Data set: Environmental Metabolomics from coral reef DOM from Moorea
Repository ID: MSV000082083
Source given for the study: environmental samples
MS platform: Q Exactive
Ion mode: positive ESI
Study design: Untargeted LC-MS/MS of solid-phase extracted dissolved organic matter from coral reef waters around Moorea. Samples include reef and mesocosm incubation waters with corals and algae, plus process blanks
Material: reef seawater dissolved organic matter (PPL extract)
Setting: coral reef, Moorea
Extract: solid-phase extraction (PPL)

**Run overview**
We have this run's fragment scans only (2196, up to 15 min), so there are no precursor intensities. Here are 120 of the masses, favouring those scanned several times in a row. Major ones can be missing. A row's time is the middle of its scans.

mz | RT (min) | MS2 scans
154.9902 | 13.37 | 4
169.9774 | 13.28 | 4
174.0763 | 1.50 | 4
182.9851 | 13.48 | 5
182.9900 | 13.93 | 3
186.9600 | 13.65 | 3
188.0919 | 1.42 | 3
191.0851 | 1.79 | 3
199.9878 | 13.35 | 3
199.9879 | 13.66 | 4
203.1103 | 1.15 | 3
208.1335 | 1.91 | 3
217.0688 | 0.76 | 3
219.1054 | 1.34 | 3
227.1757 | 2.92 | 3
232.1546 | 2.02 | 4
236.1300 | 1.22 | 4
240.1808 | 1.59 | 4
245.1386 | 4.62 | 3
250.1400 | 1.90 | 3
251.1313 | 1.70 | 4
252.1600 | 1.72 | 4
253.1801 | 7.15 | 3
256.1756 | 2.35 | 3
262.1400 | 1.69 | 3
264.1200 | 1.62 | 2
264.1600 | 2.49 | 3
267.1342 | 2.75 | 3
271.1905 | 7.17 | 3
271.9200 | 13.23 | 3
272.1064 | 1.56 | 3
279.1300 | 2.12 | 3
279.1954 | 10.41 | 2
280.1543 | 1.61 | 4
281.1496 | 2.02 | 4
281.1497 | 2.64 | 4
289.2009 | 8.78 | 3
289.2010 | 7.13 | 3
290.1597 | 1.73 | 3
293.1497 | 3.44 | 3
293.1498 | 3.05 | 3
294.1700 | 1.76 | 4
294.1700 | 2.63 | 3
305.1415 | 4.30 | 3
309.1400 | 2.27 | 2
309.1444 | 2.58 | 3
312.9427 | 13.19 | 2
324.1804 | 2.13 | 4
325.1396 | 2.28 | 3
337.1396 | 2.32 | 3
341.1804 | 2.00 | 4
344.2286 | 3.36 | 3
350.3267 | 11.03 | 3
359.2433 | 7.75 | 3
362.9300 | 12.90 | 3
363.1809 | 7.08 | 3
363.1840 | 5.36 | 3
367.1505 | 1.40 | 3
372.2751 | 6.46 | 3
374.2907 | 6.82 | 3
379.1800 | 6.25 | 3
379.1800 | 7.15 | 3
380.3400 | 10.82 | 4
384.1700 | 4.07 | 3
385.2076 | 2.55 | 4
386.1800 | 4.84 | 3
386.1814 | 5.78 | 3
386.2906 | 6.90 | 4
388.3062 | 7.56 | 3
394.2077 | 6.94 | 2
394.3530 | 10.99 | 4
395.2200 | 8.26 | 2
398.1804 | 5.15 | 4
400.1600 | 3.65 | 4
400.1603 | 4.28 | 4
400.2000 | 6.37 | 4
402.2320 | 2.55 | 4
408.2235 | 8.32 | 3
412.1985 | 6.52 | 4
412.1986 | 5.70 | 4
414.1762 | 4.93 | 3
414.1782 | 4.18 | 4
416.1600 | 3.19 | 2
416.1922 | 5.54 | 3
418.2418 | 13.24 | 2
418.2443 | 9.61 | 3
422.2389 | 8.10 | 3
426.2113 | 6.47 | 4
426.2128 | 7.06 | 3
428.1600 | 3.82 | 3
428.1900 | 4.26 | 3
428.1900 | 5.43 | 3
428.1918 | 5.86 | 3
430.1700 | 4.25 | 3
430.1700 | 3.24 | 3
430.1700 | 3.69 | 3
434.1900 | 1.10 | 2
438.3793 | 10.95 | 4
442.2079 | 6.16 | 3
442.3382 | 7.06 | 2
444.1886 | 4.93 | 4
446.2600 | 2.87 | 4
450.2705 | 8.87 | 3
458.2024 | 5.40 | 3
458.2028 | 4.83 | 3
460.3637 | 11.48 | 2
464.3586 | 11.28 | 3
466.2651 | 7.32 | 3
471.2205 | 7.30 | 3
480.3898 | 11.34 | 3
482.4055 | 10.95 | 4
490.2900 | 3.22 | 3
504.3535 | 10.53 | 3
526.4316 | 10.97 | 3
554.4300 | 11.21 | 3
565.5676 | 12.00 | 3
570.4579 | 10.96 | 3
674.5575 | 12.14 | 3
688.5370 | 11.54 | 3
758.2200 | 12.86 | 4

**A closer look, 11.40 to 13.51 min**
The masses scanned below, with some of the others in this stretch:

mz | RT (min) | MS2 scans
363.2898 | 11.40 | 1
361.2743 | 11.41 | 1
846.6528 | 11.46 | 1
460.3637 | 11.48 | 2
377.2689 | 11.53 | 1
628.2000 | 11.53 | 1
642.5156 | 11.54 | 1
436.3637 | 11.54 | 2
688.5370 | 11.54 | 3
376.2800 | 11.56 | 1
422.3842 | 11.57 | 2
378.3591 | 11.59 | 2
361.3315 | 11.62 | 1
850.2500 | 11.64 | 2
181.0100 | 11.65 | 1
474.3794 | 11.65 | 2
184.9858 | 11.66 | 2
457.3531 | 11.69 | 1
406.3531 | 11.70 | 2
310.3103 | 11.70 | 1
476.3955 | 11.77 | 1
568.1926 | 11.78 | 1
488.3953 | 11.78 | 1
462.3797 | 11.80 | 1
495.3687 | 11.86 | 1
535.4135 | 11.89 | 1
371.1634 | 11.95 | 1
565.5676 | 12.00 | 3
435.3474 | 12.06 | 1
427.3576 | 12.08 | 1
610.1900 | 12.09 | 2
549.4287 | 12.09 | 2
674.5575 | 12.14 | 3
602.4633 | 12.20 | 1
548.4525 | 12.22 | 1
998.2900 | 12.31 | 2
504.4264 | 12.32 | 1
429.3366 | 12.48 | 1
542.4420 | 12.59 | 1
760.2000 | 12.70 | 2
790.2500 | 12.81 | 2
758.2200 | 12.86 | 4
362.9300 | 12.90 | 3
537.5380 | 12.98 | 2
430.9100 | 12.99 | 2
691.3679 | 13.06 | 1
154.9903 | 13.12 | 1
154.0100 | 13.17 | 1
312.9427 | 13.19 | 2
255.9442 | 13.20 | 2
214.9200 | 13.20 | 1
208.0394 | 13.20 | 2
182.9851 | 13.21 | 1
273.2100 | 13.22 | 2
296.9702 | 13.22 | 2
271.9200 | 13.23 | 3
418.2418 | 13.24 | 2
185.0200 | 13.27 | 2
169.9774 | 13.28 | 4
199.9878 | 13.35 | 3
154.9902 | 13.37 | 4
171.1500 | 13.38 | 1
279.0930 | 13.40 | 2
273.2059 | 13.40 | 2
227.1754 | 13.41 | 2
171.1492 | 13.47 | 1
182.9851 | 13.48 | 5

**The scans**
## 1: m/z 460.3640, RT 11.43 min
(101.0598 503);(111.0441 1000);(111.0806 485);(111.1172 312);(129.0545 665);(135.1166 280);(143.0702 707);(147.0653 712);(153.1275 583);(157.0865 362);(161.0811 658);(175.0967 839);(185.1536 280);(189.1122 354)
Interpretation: Ion C25H50NO6+, likely [M+NH4]+ of C25H46O6; structure open.
Peak formulas, by exact mass:
  189.1122 C9H17O4+
  185.1536 C11H21O2+
  175.0967 C8H15O4+
  161.0811 C7H13O4+
  157.0865 C8H13O3+
  153.1275 C10H17O+
  147.0653 C6H11O4+
  143.0702 C7H11O3+
  135.1166 C10H15+
  129.0545 C6H9O3+
  111.1172 C8H15+
  111.0806 C7H11O+
  111.0441 C6H7O2+
  101.0598 C5H9O2+

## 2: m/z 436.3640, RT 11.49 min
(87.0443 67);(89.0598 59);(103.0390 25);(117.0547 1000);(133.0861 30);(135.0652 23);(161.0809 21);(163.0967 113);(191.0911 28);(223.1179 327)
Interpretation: The ion is C23H50NO6+.
Peak formulas, by exact mass:
  223.1179 C9H19O6+
  163.0967 C7H15O4+
  117.0547 C5H9O3+
  87.0443 C4H7O2+

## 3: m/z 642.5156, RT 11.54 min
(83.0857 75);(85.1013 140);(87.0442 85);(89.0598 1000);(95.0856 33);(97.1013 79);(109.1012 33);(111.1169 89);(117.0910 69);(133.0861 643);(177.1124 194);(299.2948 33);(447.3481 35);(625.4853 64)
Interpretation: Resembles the [M+NH4]+ spectrum of Polidocanol (CCCCCCCCCCCCOCCOCCOCCOCCOCCOCCOCCOCCOCCO, m/z 600.4681); the precursor differs by +C3H6. Ion C33H72NO10+, neutral C33H68O10. The link is tentative.
Peak formulas, by exact mass:
  299.2948 C19H39O2+
  177.1124 C8H17O4+
  133.0861 C6H13O3+
  117.0910 C6H13O2+
  111.1169 C8H15+
  97.1013 C7H13+
  89.0598 C4H9O2+
  87.0442 C4H7O2+
  85.1013 C6H13+
  83.0857 C6H11+

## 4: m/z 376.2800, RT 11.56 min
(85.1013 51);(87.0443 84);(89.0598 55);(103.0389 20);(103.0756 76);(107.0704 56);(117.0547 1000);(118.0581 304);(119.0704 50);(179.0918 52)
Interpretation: Fragments with one fitting formula: 119.0704 C5H11O3+, 117.0547 C5H9O3+, 107.0704 C4H11O3+, 103.0756 C5H11O2+, 89.0598 C4H9O2+, 87.0443 C4H7O2+, 85.1013 C6H13+.

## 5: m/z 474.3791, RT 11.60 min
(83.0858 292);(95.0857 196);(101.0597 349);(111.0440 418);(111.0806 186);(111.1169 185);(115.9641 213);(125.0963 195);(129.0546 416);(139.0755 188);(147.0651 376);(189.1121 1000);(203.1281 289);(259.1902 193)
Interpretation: Ion C26H52NO6+, likely [M+NH4]+ of C26H48O6; structure open.
Peak formulas, by exact mass:
  259.1902 C14H27O4+
  203.1281 C10H19O4+
  189.1121 C9H17O4+
  147.0651 C6H11O4+
  139.0755 C8H11O2+
  129.0546 C6H9O3+
  125.0963 C8H13O+
  111.1169 C8H15+
  111.0806 C7H11O+
  111.0440 C6H7O2+
  101.0597 C5H9O2+
  95.0857 C7H11+
  83.0858 C6H11+

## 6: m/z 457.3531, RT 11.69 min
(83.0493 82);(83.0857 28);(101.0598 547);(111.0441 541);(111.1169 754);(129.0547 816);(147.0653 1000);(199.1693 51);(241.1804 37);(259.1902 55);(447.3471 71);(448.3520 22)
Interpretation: Elutes with scan 5, and the two masses fit one molecule, C26H48O6, as [M+NH4]+ there and [M+H]+ here. That would make the ion C26H49O6+.
Peak formulas, by exact mass:
  259.1902 C14H27O4+ (C12H22O2 lost)
  199.1693 C12H23O2+
  147.0653 C6H11O4+
  129.0547 C6H9O3+
  111.1169 C8H15+
  111.0441 C6H7O2+
  101.0598 C5H9O2+
  83.0493 C5H7O+

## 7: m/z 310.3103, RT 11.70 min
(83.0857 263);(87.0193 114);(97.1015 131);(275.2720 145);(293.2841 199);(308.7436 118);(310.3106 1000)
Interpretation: The ion is C20H40NO+.
Peak formulas, by exact mass:
  310.3106 precursor
  293.2841 C20H37O+ (NH3 lost)
  97.1015 C7H13+
  83.0857 C6H11+

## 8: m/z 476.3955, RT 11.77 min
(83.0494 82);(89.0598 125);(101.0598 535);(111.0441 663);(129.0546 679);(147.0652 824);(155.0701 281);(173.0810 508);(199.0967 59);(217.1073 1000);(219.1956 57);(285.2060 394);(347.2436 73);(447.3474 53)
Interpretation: Ion C26H54NO6+, likely [M+NH4]+ of C26H50O6; structure open.
Peak formulas, by exact mass:
  347.2436 C18H35O6+ (C8H19N lost)
  219.1956 C12H27O3+
  217.1073 C10H17O5+
  199.0967 C10H15O4+
  173.0810 C8H13O4+
  155.0701 C8H11O3+
  147.0652 C6H11O4+
  129.0546 C6H9O3+
  111.0441 C6H7O2+
  101.0598 C5H9O2+
  83.0494 C5H7O+

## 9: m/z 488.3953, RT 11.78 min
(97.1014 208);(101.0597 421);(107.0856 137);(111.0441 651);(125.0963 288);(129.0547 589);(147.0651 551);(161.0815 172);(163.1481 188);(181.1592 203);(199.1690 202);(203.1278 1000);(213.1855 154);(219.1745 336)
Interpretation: Ion C27H54NO6+, likely [M+NH4]+ of C27H50O6; structure open.
Peak formulas, by exact mass:
  219.1745 C15H23O+
  213.1855 C13H25O2+
  203.1278 C10H19O4+
  199.1690 C12H23O2+
  181.1592 C12H21O+
  163.1481 C12H19+
  161.0815 C7H13O4+
  147.0651 C6H11O4+
  129.0547 C6H9O3+
  125.0963 C8H13O+
  111.0441 C6H7O2+
  107.0856 C8H11+
  101.0597 C5H9O2+
  97.1014 C7H13+

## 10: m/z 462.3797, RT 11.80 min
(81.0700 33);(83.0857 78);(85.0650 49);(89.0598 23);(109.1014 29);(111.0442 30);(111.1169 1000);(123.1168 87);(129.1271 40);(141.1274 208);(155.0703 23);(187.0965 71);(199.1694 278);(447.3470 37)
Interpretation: Ion C25H52NO6+, likely [M+NH4]+ of C25H48O6; structure open.
Peak formulas, by exact mass:
  199.1694 C12H23O2+
  187.0965 C9H15O4+
  141.1274 C9H17O+
  123.1168 C9H15+
  111.1169 C8H15+
  85.0650 C5H9O+
  83.0857 C6H11+

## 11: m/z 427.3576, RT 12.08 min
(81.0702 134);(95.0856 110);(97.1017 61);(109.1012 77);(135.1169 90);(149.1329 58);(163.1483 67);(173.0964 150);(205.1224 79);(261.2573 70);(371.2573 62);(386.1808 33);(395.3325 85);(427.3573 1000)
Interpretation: The ion is C29H47O2+.
Peak formulas, by exact mass:
  427.3573 precursor
  395.3325 C28H43O+ (CH4O lost)
  261.2573 C19H33+ (C10H14O2 lost)
  205.1224 C13H17O2+
  173.0964 C12H13O+
  163.1483 C12H19+
  149.1329 C11H17+
  135.1169 C10H15+
  109.1012 C8H13+
  97.1017 C7H13+
  95.0856 C7H11+
  81.0702 C6H9+

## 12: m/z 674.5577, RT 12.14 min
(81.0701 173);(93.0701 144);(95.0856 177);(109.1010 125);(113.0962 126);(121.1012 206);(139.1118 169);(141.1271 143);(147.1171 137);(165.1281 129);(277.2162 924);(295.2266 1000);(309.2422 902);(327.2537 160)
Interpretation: The ion is C38H76NO8+.
Peak formulas, by exact mass:
  327.2537 C19H35O4+
  309.2422 C19H33O3+
  295.2266 C18H31O3+
  277.2162 C18H29O2+
  165.1281 C11H17O+
  147.1171 C11H15+
  141.1271 C9H17O+
  139.1118 C9H15O+
  121.1012 C9H13+
  113.0962 C7H13O+
  109.1010 C8H13+
  95.0856 C7H11+
  93.0701 C7H9+
  81.0701 C6H9+

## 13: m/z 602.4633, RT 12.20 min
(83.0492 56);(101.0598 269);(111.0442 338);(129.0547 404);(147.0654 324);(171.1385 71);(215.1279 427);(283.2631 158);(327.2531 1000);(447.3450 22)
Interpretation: Ion C33H64NO8+, likely [M+NH4]+ of C33H60O8; structure open.
Candidates for C33H60O8 [M+NH4]+, with the chance of each:
  CCCCC(CC)COC(=O)CCCCC(=O)OCC(C)(C)COC(=O)CCCCC(=O)OCC(CC)CCCC (in silico) (11%)
  other (89%)
Peak formulas, by exact mass:
  327.2531 C19H35O4+
  283.2631 C18H35O2+
  215.1279 C11H19O4+
  171.1385 C10H19O2+
  147.0654 C6H11O4+
  129.0547 C6H9O3+
  111.0442 C6H7O2+
  101.0598 C5H9O2+
  83.0492 C5H7O+

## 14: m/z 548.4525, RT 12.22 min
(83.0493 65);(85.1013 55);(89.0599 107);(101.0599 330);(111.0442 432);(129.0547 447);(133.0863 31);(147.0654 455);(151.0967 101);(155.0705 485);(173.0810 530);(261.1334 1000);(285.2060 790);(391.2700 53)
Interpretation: Ion C30H62NO7+, likely [M+NH4]+ of C30H58O7; structure open.
Peak formulas, by exact mass:
  391.2700 C20H39O7+ (C10H23N lost)
  285.2060 C16H29O4+
  261.1334 C12H21O6+
  173.0810 C8H13O4+
  155.0705 C8H11O3+
  151.0967 C6H15O4+
  147.0654 C6H11O4+
  129.0547 C6H9O3+
  111.0442 C6H7O2+
  101.0599 C5H9O2+
  85.1013 C6H13+
  83.0493 C5H7O+

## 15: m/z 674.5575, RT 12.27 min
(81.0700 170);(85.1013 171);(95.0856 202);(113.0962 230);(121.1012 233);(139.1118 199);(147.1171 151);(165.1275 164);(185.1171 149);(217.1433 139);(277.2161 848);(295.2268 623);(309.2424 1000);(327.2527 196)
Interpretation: The ion is C38H76NO8+.
Peak formulas, by exact mass:
  327.2527 C19H35O4+
  309.2424 C19H33O3+
  295.2268 C18H31O3+
  277.2161 C18H29O2+
  217.1433 C11H21O4+
  185.1171 C10H17O3+
  165.1275 C11H17O+
  147.1171 C11H15+
  139.1118 C9H15O+
  121.1012 C9H13+
  113.0962 C7H13O+
  95.0856 C7H11+
  85.1013 C6H13+
  81.0700 C6H9+

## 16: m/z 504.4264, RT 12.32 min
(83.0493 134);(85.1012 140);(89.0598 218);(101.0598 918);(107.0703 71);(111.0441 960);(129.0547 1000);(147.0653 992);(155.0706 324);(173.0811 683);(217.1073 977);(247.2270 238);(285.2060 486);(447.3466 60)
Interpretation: Ion C28H58NO6+, likely [M+NH4]+ of C28H54O6; structure open.
Peak formulas, by exact mass:
  247.2270 C14H31O3+
  217.1073 C10H17O5+
  173.0811 C8H13O4+
  155.0706 C8H11O3+
  147.0653 C6H11O4+
  129.0547 C6H9O3+
  111.0441 C6H7O2+
  107.0703 C4H11O3+
  101.0598 C5H9O2+
  85.1012 C6H13+
  83.0493 C5H7O+

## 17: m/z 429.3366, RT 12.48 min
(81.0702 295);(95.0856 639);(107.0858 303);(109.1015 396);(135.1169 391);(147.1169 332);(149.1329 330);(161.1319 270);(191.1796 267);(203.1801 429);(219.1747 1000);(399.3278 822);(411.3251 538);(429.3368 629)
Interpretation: The ion is C28H45O3+.
Peak formulas, by exact mass:
  429.3368 precursor
  411.3251 C28H43O2+ (H2O lost)
  219.1747 C15H23O+
  203.1801 C15H23+
  191.1796 C14H23+
  161.1319 C12H17+
  149.1329 C11H17+
  147.1169 C11H15+
  135.1169 C10H15+
  109.1015 C8H13+
  107.0858 C8H11+
  95.0856 C7H11+
  81.0702 C6H9+

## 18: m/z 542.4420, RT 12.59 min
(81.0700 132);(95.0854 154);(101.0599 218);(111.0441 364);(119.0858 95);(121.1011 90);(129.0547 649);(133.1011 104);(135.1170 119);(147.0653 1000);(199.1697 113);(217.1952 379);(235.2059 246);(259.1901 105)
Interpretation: Ion C31H60NO6+, likely [M+NH4]+ of C31H56O6; structure open.
Peak formulas, by exact mass:
  259.1901 C14H27O4+
  235.2059 C16H27O+
  217.1952 C16H25+
  199.1697 C12H23O2+
  147.0653 C6H11O4+
  135.1170 C10H15+
  133.1011 C10H13+
  129.0547 C6H9O3+
  121.1011 C9H13+
  119.0858 C9H11+
  111.0441 C6H7O2+
  101.0599 C5H9O2+
  95.0854 C7H11+
  81.0700 C6H9+

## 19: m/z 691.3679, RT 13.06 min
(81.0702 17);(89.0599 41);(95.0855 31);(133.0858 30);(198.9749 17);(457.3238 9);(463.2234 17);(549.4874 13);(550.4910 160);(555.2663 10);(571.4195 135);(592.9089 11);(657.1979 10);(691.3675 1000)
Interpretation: Fragments with one fitting formula: 133.0858 C6H13O3+, 95.0855 C7H11+, 89.0599 C4H9O2+, 81.0702 C6H9+. Often a marker: 133.0858 (polyethylene glycol unit), 89.0599 (polyethylene glycol unit); isomers are possible.

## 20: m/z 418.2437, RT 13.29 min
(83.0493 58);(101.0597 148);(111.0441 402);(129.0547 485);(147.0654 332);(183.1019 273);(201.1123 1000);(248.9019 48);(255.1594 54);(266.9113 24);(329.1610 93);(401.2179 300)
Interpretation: The ion is C20H36NO8+.
Peak formulas, by exact mass:
  401.2179 C20H33O8+ (NH3 lost)
  255.1594 C14H23O4+ (C6H13NO4 lost)
  201.1123 C10H17O4+
  183.1019 C10H15O3+
  147.0654 C6H11O4+
  129.0547 C6H9O3+
  111.0441 C6H7O2+
  101.0597 C5H9O2+
  83.0493 C5H7O+

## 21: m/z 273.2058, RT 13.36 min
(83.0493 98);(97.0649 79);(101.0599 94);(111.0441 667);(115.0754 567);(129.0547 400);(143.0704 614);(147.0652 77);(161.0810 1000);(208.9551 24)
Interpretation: Ion C15H29O4+, likely [M+H]+ of C15H28O4; structure open.
Peak formulas, by exact mass:
  161.0810 C7H13O4+ (C8H16 lost)
  147.0652 C6H11O4+ (C9H18 lost)
  143.0704 C7H11O3+ (C8H18O lost)
  129.0547 C6H9O3+ (C9H20O lost)
  115.0754 C6H11O2+ (C9H18O2 lost)
  111.0441 C6H7O2+
  101.0599 C5H9O2+ (C10H20O2 lost)
  97.0649 C6H9O+ (C9H20O3 lost)
  83.0493 C5H7O+ (C10H22O3 lost)

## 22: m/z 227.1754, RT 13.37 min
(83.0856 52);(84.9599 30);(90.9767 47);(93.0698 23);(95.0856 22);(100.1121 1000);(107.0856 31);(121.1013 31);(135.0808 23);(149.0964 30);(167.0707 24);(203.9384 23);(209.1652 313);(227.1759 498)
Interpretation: The ion is C12H23N2O2+.
Peak formulas, by exact mass:
  227.1759 precursor
  209.1652 C12H21N2O+ (H2O lost)
  100.1121 C6H14N+ (C6H9NO2 lost)
  83.0856 C6H11+ (C6H12N2O2 lost)

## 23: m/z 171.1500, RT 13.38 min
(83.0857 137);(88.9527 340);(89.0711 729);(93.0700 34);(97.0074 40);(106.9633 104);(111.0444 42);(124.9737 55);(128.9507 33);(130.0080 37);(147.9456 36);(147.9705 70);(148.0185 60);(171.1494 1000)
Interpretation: Ion C9H19N2O+, likely [M+H]+ of C9H18N2O; structure open.
Peak formulas, by exact mass:
  171.1494 precursor
  93.0700 C7H9+
  89.0711 C3H9N2O+ (C6H10 lost)
  83.0857 C6H11+ (C3H8N2O lost)

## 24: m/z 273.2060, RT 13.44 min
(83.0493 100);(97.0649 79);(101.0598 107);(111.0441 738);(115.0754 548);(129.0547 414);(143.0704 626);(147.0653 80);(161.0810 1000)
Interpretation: Ion C15H29O4+, likely [M+H]+ of C15H28O4; structure open.
Peak formulas, by exact mass:
  161.0810 C7H13O4+ (C8H16 lost)
  147.0653 C6H11O4+ (C9H18 lost)
  143.0704 C7H11O3+ (C8H18O lost)
  129.0547 C6H9O3+ (C9H20O lost)
  115.0754 C6H11O2+ (C9H18O2 lost)
  111.0441 C6H7O2+
  101.0598 C5H9O2+ (C10H20O2 lost)
  97.0649 C6H9O+ (C9H20O3 lost)
  83.0493 C5H7O+ (C10H22O3 lost)

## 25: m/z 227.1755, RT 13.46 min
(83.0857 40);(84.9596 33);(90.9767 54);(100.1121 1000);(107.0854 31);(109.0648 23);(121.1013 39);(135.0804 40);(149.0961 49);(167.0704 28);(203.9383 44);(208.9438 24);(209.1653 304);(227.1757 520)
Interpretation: The ion is C12H23N2O2+.
Peak formulas, by exact mass:
  227.1757 precursor
  209.1653 C12H21N2O+ (H2O lost)
  149.0961 C10H13O+
  100.1121 C6H14N+ (C6H9NO2 lost)

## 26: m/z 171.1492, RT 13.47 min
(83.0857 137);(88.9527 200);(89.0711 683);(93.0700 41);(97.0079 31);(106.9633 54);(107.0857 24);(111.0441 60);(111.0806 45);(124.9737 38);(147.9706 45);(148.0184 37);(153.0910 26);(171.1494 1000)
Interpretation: Ion C9H19N2O+, likely [M+H]+ of C9H18N2O; structure open.
Peak formulas, by exact mass:
  171.1494 precursor
  111.0806 C7H11O+ (C2H8N2 lost)
  93.0700 C7H9+
  89.0711 C3H9N2O+ (C6H10 lost)
  83.0857 C6H11+ (C3H8N2O lost)

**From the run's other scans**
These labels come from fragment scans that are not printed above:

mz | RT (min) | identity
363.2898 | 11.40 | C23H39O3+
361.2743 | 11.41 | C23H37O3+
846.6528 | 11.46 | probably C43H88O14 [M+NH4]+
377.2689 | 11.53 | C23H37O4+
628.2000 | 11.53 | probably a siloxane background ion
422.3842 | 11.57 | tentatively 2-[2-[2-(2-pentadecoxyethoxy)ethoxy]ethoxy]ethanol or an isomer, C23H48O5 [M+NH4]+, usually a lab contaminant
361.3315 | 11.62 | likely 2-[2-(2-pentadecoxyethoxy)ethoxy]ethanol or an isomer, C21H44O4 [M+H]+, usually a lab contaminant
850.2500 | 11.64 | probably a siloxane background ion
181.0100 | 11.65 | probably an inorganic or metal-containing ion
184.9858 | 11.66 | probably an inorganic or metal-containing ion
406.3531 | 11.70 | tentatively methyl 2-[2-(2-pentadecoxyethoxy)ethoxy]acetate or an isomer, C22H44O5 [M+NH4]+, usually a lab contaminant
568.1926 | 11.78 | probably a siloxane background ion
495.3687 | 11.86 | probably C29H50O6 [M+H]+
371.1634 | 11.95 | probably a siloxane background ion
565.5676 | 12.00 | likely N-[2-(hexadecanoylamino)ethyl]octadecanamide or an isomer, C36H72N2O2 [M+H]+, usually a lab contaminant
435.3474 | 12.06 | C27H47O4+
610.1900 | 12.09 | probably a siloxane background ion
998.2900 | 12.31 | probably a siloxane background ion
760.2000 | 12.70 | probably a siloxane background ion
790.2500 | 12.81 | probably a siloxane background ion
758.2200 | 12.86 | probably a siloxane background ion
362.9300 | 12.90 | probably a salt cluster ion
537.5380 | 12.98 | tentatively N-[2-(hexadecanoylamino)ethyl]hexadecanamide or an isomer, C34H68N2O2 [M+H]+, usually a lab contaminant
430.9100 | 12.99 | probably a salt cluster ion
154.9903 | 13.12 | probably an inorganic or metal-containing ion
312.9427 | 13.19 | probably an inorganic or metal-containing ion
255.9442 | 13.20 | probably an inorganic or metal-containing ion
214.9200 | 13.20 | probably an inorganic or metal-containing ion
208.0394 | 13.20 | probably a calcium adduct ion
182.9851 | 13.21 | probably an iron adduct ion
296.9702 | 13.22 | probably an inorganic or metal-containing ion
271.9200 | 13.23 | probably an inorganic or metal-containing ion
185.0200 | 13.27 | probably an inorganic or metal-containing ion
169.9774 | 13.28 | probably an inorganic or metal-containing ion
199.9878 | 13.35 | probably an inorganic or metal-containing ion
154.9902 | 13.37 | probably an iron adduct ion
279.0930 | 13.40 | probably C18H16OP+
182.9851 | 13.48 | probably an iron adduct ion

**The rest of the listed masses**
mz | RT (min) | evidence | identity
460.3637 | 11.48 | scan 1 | probably C25H46O6 [M+NH4]+
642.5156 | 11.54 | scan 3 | probably C33H68O10 [M+NH4]+
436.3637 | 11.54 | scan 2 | C23H50NO6+
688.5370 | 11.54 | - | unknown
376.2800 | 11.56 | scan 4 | unknown
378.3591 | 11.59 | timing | probably [M+NH4]+ of the molecule that gives 361.3315 (likely 2-[2-(2-pentadecoxyethoxy)ethoxy]ethanol or an isomer), usually a lab contaminant
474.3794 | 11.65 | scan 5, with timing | probably [M+NH4]+ of the molecule that gives 457.3531 (C26H48O6)
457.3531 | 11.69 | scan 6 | probably C26H48O6 [M+H]+
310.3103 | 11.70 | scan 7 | C20H40NO+
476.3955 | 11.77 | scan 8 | probably C26H50O6 [M+NH4]+
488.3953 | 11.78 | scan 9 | probably C27H50O6 [M+NH4]+
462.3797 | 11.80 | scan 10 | probably C25H48O6 [M+NH4]+
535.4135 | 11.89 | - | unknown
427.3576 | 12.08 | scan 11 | C29H47O2+
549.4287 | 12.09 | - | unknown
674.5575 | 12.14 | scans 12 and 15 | C38H76NO8+
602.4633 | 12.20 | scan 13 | probably C33H60O8 [M+NH4]+
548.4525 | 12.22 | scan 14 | probably C30H58O7 [M+NH4]+
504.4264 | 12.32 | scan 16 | probably C28H54O6 [M+NH4]+
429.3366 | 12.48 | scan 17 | C28H45O3+
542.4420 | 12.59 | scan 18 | probably C31H56O6 [M+NH4]+
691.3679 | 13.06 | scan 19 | unknown
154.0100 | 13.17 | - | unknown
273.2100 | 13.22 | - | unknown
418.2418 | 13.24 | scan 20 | C20H36NO8+
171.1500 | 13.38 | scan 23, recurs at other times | probably C9H18N2O [M+H]+ (perhaps background, or a peak's tail)
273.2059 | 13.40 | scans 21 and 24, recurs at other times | probably C15H28O4 [M+H]+ (perhaps background, or a peak's tail)
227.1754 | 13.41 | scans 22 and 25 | C12H23N2O2+
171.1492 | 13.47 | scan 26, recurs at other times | probably C9H18N2O [M+H]+ (perhaps background, or a peak's tail)

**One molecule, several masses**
- At 11.62 min, 2 masses probably come from one molecule, likely 2-[2-(2-pentadecoxyethoxy)ethoxy]ethanol or an isomer (C21H44O4), usually a lab contaminant: 361.3315 [M+H]+ and 378.3591 [M+NH4]+.
- At 11.69 min, 2 masses probably come from one molecule, C26H48O6: 457.3531 [M+H]+ and 474.3794 [M+NH4]+.